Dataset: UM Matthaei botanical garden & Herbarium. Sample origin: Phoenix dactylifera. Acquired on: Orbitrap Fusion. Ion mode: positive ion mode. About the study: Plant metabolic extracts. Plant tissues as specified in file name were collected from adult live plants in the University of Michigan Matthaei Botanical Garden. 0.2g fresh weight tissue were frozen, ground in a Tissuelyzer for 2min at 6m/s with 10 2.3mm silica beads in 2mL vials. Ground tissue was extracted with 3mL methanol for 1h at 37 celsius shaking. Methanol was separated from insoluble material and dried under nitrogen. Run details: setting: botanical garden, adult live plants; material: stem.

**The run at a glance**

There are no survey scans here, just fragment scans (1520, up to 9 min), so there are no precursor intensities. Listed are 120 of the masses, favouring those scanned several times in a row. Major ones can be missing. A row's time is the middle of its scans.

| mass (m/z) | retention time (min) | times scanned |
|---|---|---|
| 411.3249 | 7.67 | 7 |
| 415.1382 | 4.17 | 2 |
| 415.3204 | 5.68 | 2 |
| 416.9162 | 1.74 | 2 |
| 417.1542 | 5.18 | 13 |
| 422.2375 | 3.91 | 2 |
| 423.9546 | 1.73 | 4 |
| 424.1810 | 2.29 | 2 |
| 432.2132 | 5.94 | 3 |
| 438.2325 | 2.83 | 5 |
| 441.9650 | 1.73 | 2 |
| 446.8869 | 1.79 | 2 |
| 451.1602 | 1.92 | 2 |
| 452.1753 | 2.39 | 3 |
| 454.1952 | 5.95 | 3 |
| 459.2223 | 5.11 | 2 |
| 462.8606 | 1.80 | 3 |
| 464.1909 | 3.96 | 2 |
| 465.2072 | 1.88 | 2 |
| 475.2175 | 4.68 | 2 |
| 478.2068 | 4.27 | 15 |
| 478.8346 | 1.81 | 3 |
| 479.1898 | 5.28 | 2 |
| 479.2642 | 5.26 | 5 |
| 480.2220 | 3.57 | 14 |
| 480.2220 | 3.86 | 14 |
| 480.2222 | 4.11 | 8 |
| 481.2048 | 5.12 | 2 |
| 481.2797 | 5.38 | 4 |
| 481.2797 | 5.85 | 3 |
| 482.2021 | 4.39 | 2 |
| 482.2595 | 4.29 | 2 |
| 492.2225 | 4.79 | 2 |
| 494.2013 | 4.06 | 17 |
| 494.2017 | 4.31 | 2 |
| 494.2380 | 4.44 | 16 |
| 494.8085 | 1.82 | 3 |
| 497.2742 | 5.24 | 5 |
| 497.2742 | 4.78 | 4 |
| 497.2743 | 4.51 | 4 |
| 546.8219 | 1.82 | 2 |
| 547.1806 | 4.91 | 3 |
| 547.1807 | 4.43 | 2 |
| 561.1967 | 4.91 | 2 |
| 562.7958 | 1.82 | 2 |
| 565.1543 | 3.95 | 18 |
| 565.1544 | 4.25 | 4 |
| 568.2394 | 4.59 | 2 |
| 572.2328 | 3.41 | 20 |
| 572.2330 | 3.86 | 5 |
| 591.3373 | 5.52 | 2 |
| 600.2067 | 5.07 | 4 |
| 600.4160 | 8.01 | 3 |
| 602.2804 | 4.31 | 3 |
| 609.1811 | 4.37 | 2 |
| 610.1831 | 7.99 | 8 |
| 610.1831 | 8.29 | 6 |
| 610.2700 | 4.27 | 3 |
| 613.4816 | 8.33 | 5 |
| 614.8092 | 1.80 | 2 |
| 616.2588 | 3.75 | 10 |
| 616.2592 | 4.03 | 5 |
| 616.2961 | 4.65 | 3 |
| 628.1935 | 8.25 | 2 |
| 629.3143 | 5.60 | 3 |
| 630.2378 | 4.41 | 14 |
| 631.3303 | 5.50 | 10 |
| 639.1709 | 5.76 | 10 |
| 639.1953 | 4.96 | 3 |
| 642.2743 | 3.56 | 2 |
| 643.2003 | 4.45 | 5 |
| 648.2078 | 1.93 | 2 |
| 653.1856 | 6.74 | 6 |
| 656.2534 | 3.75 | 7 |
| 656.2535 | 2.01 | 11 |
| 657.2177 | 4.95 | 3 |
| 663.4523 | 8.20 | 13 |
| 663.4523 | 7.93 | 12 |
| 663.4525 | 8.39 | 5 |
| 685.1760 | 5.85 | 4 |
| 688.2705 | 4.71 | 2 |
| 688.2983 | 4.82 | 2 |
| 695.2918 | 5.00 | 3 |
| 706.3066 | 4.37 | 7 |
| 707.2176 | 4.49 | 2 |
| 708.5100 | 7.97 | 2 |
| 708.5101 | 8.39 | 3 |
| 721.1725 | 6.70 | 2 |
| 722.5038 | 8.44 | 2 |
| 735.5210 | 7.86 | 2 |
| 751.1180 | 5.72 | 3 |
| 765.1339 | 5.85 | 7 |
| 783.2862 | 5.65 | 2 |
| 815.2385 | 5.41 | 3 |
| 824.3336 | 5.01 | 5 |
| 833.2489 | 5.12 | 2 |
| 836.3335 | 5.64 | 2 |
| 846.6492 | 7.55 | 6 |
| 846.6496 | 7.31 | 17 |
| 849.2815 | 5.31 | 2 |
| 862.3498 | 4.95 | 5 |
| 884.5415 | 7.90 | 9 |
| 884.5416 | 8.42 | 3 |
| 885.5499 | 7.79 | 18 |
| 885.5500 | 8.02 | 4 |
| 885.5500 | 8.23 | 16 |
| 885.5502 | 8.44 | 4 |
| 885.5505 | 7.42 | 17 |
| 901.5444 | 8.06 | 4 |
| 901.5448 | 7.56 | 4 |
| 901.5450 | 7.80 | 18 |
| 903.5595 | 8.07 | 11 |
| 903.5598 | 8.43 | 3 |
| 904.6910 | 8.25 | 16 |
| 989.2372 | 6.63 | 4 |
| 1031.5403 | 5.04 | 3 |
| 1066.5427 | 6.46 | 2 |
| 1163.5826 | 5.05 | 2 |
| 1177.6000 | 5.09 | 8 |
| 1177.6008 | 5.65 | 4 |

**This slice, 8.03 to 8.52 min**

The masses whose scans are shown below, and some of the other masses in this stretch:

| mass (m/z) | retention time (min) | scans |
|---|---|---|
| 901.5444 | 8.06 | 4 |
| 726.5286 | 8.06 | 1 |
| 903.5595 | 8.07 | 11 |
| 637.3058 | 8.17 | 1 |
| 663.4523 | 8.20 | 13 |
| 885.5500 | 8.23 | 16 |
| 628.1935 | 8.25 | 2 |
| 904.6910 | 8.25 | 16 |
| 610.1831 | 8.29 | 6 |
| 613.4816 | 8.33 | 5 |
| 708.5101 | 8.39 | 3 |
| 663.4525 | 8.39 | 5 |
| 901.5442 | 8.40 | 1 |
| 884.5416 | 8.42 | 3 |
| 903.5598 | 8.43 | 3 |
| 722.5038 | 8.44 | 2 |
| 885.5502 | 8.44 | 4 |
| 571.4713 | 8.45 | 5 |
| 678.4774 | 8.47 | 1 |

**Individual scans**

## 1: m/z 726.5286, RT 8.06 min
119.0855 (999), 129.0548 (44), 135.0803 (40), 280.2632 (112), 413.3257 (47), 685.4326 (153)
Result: Low-mass fragments fit 119.0855 C9H11+. Formula candidates: C44H72NO7+, score 0.46; C37H77NO10P+, score 0.38.

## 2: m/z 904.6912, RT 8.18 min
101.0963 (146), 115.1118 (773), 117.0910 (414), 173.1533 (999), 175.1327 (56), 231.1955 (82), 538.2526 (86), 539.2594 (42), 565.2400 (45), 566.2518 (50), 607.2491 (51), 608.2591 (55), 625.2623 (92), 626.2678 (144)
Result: Best ion formula, uncertain: C46H98NO15+. Confidence 0.66.
Possible structures for C46H94O15 [M+NH4]+ (probability): 43% CCCCOCC(C)OCC(C)OCC(C)OCC(C)OCC(C)OCC(C)OCC(C)OCC(C)OCC(C)OCC(C)OCC(C)OCC(C)OCC(C)OCC(C)O; 9% CCCCOC(C)COC(C)COC(C)COC(C)COC(C)COC(C)COC(C)COC(C)COC(C)COC(C)COC(C)COC(C)COC(C)COC(C)CO; 48% not listed
Peak assignments: 101.0963 C6H13O+; 115.1118 C7H15O+; 117.0910 C6H13O2+; 173.1533 C10H21O2+; 175.1327 C9H19O3+; 231.1955 C13H27O3+

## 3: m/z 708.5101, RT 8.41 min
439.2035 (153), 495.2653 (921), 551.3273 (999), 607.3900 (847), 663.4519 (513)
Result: Losses from the precursor: C2H7N to 663.4519. Formula candidates: C46H66N3O3+, score 0.12.

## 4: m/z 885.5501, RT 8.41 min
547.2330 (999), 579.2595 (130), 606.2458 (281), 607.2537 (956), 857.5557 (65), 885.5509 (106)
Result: Tentatively Pheophytin-b, C=Cc1c(C)c2cc3nc(c4c5[nH]c(cc6nc(cc1[nH]2)C(C=O)=C6CC)c(C)c5C(=O)C4C(=O)OC)C(CCC(=O)OCC=C(C)CCCC(C)CCCC(C)CCCC(C)C)C3C or a related isomer (C55H72N4O6, [M+H]+). Confidence 0.67.
Peak assignments: 547.2330 C33H31N4O4+; 579.2595 C34H35N4O5+; 606.2458 C35H34N4O6+•; 607.2537 C35H35N4O6+; 857.5557 C54H73N4O5+; 885.5509 C55H73N4O6+ precursor

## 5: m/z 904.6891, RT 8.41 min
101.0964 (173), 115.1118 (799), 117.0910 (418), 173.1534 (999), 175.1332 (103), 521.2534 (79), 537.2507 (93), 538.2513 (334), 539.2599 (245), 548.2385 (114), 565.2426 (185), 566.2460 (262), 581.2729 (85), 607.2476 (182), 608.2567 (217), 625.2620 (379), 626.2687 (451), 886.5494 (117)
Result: Low-mass fragments fit 115.1118 C7H15O+, 101.0964 C6H13O+.

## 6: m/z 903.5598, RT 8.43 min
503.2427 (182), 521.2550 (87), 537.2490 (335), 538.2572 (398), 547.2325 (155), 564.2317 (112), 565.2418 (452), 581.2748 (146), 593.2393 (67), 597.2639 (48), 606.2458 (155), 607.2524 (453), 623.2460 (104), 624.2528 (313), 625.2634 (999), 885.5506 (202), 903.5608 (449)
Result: Tentatively C=Cc1c(C)c2cc3nc(c4c5nc(cc6[nH]c(cc1[nH]2)c(C)c6CC)C(C)=C5C(=O)OC4(O)C(=O)OC)C(CCC(=O)OCC=C(C)CCCC(C)CCCC(C)CCCC(C)C)C3C or a related isomer (C55H74N4O7, [M+H]+). Confidence 0.62. Likely class: Tetrapyrroles and derivatives.
Peak assignments: 537.2490 C32H33N4O4+; 547.2325 C33H31N4O4+; 581.2748 C34H37N4O5+; 593.2393 C34H33N4O6+; 606.2458 C35H34N4O6+•; 625.2634 C35H37N4O7+; 885.5506 C55H73N4O6+; 903.5608 C55H75N4O7+ precursor

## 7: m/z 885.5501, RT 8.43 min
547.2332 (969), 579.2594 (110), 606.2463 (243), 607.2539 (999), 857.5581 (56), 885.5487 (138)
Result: Comes out with scan 6, and the two masses fit one molecule, C55H74N4O7, as [M+H]+ there and [M+H-H2O]+ here. Without that clue: Tentatively Pheophytin-b, C=Cc1c(C)c2cc3nc(c4c5[nH]c(cc6nc(cc1[nH]2)C(C=O)=C6CC)c(C)c5C(=O)C4C(=O)OC)C(CCC(=O)OCC=C(C)CCCC(C)CCCC(C)CCCC(C)C)C3C or a related isomer (C55H72N4O6, [M+H]+). Confidence 0.67.
Peak assignments: 547.2332 C33H31N4O4+; 579.2594 C34H35N4O5+; 606.2463 C35H34N4O6+•; 607.2539 C35H35N4O6+; 857.5581 C54H73N4O5+; 885.5487 C55H73N4O6+ precursor

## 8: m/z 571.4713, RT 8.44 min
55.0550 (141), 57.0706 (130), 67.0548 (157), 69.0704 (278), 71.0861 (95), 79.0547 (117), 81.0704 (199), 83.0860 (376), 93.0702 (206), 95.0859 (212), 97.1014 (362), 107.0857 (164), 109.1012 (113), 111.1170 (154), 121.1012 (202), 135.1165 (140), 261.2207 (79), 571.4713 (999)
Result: Best ion formula, uncertain: C37H63O4+.
Peak assignments: 55.0550 C4H7+; 57.0706 C4H9+; 67.0548 C5H7+; 69.0704 C5H9+; 71.0861 C5H11+; 79.0547 C6H7+; 81.0704 C6H9+; 83.0860 C6H11+; 93.0702 C7H9+; 95.0859 C7H11+; 97.1014 C7H13+; 107.0857 C8H11+; 109.1012 C8H13+; 111.1170 C8H15+; 121.1012 C9H13+; 135.1165 C10H15+; 261.2207 C18H29O+; 571.4713 C37H63O4+ precursor

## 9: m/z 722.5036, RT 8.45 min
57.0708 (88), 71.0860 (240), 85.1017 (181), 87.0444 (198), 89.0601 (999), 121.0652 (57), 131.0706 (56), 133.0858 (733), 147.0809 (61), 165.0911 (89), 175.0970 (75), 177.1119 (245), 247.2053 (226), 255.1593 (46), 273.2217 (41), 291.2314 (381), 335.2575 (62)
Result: Tentatively CCCCCCCCCc1ccc(OCCOCCOCCOCCOCCOCCOCCOCCOCCOCCOCCO)cc1 or a related isomer (C37H68O12, [M+NH4]+). Confidence 0.52.
Possible structures for C37H68O12 [M+NH4]+ (probability): 37% CCCCCCCCCc1ccc(OCCOCCOCCOCCOCCOCCOCCOCCOCCOCCOCCO)cc1; 11% CCCCCCC(C)(C)c1ccc(OCCOCCOCCOCCOCCOCCOCCOCCOCCOCCOCCO)cc1; 6% CCC(C)CCC(CC)c1ccc(OCCOCCOCCOCCOCCOCCOCCOCCOCCOCCOCCO)cc1; 46% not listed
Peak assignments: 57.0708 C4H9+; 71.0860 C5H11+; 85.1017 C6H13+; 87.0444 C4H7O2+; 89.0601 C4H9O2+; 121.0652 C8H9O+; 131.0706 C6H11O3+; 133.0858 C6H13O3+; 147.0809 C10H11O+; 165.0911 C10H13O2+; 175.0970 C8H15O4+; 177.1119 C8H17O4+; 247.2053 C17H27O+; 255.1593 C14H23O4+; 273.2217 C19H29O+; 291.2314 C19H31O2+; 335.2575 C21H35O3+

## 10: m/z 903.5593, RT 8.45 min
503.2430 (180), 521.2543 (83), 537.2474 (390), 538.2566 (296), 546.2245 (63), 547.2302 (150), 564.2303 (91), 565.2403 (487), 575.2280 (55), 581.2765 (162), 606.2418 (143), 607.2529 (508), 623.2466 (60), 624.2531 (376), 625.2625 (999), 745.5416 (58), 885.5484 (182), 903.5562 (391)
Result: Best ion formula, uncertain: C55H75N4O7+.

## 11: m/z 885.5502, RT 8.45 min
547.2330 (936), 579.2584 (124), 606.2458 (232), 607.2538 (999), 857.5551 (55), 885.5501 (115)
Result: Comes out with scan 6, and the two masses fit one molecule, C55H74N4O7, as [M+H]+ there and [M+H-H2O]+ here. Without that clue: Tentatively Pheophytin-b, C=Cc1c(C)c2cc3nc(c4c5[nH]c(cc6nc(cc1[nH]2)C(C=O)=C6CC)c(C)c5C(=O)C4C(=O)OC)C(CCC(=O)OCC=C(C)CCCC(C)CCCC(C)CCCC(C)C)C3C or a related isomer (C55H72N4O6, [M+H]+). Confidence 0.67.
Peak assignments: 547.2330 C33H31N4O4+; 579.2584 C34H35N4O5+; 606.2458 C35H34N4O6+•; 607.2538 C35H35N4O6+; 857.5551 C54H73N4O5+; 885.5501 C55H73N4O6+ precursor

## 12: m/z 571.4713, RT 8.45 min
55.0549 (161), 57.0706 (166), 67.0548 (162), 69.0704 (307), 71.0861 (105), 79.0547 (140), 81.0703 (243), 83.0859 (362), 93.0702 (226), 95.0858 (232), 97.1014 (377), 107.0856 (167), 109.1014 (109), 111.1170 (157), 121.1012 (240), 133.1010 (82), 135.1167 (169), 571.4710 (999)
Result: Best ion formula, uncertain: C37H63O4+.
Peak assignments: 55.0549 C4H7+; 57.0706 C4H9+; 67.0548 C5H7+; 69.0704 C5H9+; 71.0861 C5H11+; 79.0547 C6H7+; 81.0703 C6H9+; 83.0859 C6H11+; 93.0702 C7H9+; 95.0858 C7H11+; 97.1014 C7H13+; 107.0856 C8H11+; 109.1014 C8H13+; 111.1170 C8H15+; 121.1012 C9H13+; 133.1010 C10H13+; 135.1167 C10H15+; 571.4710 C37H63O4+ precursor

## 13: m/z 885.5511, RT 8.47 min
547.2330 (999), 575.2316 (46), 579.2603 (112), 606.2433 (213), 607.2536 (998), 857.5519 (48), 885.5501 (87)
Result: Appears at about the same time as scan 6, and the two masses fit one molecule, C55H74N4O7, as [M+H]+ there and [M+H-H2O]+ here. From this scan alone: Tentatively Pheophytin-b, C=Cc1c(C)c2cc3nc(c4c5[nH]c(cc6nc(cc1[nH]2)C(C=O)=C6CC)c(C)c5C(=O)C4C(=O)OC)C(CCC(=O)OCC=C(C)CCCC(C)CCCC(C)CCCC(C)C)C3C or a related isomer (C55H72N4O6, [M+H]+). Confidence 0.66.
Peak assignments: 547.2330 C33H31N4O4+; 575.2316 C34H31N4O5+; 579.2603 C34H35N4O5+; 607.2536 C35H35N4O6+; 885.5501 C55H73N4O6+ precursor

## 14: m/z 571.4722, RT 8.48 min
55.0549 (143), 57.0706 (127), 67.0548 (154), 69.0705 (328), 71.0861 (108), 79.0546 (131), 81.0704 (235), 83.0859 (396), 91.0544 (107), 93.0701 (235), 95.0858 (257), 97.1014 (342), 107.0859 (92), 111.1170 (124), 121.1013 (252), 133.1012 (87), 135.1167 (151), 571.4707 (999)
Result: Best ion formula, uncertain: C37H63O4+.
Peak assignments: 55.0549 C4H7+; 57.0706 C4H9+; 67.0548 C5H7+; 69.0705 C5H9+; 71.0861 C5H11+; 79.0546 C6H7+; 81.0704 C6H9+; 83.0859 C6H11+; 91.0544 C7H7+; 93.0701 C7H9+; 95.0858 C7H11+; 97.1014 C7H13+; 107.0859 C8H11+; 111.1170 C8H15+; 121.1013 C9H13+; 133.1012 C10H13+; 135.1167 C10H15+; 571.4707 C37H63O4+ precursor

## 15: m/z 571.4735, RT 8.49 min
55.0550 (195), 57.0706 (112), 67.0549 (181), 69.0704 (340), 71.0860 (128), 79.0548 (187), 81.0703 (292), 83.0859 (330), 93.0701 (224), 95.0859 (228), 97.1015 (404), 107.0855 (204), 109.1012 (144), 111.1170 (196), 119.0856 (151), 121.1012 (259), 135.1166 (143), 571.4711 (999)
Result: Best ion formula, uncertain: C37H63O4+.
Peak assignments: 55.0550 C4H7+; 57.0706 C4H9+; 67.0549 C5H7+; 69.0704 C5H9+; 71.0860 C5H11+; 79.0548 C6H7+; 81.0703 C6H9+; 83.0859 C6H11+; 93.0701 C7H9+; 95.0859 C7H11+; 97.1015 C7H13+; 107.0855 C8H11+; 109.1012 C8H13+; 111.1170 C8H15+; 119.0856 C9H11+; 121.1012 C9H13+; 135.1166 C10H15+; 571.4711 C37H63O4+ precursor

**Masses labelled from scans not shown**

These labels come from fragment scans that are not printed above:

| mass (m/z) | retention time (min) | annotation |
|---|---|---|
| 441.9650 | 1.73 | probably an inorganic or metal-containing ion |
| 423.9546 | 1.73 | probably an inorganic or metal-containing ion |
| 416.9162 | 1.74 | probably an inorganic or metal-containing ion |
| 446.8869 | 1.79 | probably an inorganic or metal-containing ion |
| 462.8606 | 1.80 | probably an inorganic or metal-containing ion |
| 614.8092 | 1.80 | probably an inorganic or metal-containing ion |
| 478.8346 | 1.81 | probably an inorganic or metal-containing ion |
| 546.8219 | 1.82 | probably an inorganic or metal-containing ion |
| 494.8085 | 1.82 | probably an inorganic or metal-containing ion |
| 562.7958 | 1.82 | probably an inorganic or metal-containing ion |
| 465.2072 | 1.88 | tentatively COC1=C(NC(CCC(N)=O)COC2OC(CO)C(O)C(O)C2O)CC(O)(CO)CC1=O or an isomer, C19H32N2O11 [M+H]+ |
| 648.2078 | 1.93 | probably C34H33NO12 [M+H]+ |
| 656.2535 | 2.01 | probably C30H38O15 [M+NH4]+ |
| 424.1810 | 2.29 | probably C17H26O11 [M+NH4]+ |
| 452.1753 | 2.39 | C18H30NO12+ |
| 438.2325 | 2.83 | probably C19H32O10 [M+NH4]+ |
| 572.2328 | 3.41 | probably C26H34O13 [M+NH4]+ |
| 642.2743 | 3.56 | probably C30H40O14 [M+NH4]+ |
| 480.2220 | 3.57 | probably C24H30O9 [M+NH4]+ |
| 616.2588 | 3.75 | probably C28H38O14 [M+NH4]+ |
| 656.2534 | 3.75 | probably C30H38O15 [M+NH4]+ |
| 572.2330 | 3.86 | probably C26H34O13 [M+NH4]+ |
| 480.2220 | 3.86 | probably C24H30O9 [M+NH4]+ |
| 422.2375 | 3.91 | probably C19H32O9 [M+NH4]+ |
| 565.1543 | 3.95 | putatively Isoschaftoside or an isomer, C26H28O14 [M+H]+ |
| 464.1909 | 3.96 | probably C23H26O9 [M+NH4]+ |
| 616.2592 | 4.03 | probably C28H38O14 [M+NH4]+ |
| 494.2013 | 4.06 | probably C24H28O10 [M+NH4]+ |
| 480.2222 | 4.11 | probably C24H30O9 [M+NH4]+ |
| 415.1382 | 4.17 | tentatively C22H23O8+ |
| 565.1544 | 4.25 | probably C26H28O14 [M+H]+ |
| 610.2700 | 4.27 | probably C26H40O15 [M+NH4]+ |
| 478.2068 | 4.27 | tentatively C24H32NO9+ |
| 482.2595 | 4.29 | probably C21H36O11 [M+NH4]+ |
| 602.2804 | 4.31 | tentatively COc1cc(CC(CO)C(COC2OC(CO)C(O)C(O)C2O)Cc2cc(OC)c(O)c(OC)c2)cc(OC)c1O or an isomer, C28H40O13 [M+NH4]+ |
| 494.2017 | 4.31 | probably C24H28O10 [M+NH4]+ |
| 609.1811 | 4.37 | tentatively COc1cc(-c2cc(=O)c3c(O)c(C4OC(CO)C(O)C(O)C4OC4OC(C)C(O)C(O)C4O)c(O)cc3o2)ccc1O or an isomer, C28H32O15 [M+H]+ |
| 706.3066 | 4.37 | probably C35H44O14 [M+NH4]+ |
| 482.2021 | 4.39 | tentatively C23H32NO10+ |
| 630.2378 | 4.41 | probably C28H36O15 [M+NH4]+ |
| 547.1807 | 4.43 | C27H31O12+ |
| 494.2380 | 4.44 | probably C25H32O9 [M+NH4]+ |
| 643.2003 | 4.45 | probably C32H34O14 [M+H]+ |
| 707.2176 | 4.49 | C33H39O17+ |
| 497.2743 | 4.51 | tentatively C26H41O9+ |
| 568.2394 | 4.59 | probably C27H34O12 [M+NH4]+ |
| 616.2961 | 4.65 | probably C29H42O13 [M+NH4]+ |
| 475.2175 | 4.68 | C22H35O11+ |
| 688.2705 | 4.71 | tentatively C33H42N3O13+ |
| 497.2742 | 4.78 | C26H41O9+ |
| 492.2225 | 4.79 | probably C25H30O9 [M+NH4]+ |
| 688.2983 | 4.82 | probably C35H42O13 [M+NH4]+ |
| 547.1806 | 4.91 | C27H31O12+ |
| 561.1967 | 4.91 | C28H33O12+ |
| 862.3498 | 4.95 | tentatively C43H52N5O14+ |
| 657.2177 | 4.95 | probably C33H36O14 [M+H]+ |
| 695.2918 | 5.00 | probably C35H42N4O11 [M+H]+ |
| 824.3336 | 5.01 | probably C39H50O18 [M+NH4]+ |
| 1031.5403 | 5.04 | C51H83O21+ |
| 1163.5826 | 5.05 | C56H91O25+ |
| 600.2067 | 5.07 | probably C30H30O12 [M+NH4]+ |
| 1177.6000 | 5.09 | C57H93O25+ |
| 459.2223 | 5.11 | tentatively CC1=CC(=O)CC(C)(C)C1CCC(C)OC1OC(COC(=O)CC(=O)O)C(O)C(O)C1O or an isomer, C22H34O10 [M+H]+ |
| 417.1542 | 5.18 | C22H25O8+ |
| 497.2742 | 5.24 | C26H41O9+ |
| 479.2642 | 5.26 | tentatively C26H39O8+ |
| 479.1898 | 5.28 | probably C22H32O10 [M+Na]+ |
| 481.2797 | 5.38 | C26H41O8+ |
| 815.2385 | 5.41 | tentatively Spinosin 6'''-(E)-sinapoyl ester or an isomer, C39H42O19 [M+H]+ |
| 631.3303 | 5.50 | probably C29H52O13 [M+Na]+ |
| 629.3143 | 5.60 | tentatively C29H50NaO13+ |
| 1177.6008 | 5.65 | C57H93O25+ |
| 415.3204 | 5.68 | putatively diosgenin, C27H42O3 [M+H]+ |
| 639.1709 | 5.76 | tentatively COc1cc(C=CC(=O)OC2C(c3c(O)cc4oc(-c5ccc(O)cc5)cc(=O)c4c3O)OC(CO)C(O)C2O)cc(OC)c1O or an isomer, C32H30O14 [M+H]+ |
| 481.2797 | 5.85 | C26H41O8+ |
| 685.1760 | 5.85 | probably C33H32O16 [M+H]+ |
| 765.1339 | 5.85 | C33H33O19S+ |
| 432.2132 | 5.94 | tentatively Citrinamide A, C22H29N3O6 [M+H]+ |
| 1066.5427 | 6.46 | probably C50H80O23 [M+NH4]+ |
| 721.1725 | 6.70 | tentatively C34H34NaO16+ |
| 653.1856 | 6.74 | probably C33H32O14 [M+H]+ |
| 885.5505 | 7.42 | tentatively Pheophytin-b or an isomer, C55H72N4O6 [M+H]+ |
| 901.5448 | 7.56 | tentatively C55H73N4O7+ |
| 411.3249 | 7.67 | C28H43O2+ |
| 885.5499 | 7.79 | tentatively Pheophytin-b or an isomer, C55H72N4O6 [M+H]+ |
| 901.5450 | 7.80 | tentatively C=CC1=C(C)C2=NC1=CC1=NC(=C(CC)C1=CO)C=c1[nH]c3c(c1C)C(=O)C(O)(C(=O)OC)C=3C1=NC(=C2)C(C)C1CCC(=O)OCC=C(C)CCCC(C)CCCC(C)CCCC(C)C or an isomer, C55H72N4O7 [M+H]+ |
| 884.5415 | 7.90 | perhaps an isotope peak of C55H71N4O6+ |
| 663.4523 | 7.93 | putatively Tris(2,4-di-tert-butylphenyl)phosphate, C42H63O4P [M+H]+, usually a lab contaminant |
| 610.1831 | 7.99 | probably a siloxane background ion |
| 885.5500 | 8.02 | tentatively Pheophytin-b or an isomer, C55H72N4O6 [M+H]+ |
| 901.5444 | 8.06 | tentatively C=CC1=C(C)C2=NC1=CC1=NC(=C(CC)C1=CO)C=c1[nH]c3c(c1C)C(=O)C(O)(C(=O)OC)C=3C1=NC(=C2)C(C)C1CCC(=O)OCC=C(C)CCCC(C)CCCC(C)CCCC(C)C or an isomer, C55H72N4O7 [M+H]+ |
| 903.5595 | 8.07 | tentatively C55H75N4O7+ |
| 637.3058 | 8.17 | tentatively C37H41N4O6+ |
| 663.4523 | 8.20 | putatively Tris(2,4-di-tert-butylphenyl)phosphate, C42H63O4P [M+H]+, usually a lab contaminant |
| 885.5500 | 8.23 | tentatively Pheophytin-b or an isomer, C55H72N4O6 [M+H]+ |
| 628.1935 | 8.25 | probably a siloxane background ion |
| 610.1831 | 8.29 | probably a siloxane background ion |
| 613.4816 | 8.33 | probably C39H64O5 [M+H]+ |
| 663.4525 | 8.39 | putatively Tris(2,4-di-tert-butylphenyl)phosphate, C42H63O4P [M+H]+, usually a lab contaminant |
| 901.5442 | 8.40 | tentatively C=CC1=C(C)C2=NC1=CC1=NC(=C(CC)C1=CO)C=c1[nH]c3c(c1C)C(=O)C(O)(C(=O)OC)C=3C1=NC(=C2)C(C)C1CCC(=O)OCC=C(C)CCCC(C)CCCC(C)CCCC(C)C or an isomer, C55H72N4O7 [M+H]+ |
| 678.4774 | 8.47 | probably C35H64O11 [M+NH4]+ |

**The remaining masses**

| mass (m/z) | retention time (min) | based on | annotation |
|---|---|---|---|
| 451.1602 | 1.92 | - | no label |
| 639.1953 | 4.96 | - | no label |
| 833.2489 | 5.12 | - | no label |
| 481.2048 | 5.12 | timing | probably [M+Na]+ of the molecule that gives 459.2223 (C22H34O10) |
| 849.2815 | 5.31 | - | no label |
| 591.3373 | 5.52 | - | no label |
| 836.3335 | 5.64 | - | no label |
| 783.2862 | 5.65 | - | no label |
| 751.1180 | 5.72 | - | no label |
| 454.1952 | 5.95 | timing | probably [M+Na]+ of the molecule that gives 432.2132 (tentatively Citrinamide A) |
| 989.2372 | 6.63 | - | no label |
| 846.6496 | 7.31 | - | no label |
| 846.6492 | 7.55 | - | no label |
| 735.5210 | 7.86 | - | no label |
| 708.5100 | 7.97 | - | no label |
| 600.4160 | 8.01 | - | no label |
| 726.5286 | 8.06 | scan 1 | no label |
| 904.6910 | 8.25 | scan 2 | tentatively C46H98NO15+ |
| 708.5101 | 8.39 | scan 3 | no label |
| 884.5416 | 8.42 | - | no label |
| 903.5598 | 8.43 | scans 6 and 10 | tentatively C=Cc1c(C)c2cc3nc(c4c5nc(cc6[nH]c(cc1[nH]2)c(C)c6CC)C(C)=C5C(=O)OC4(O)C(=O)OC)C(CCC(=O)OCC=C(C)CCCC(C)CCCC(C)CCCC(C)C)C3C or an isomer, C55H74N4O7 [M+H]+ |
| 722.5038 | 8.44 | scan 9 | tentatively CCCCCCCCCc1ccc(OCCOCCOCCOCCOCCOCCOCCOCCOCCOCCOCCO)cc1 or an isomer, C37H68O12 [M+NH4]+, usually a lab contaminant |
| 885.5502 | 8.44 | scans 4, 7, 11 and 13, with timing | tentatively Pheophytin-b or an isomer, C55H72N4O6 [M+H]+, though it may just be [M+H-H2O]+ of the molecule that gives 903.5598 (C55H74N4O7) |
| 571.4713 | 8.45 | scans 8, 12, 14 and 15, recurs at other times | tentatively C37H63O4+ (perhaps background, or a peak's tail) |

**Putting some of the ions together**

- At 5.11 min, 2 masses probably come from one molecule, tentatively CC1=CC(=O)CC(C)(C)C1CCC(C)OC1OC(COC(=O)CC(=O)O)C(O)C(O)C1O or an isomer (C22H34O10): 459.2223 [M+H]+ and 481.2048 [M+Na]+.
- At 5.94 min, 2 masses probably come from one molecule, tentatively Citrinamide A (C22H29N3O6): 432.2132 [M+H]+ and 454.1952 [M+Na]+.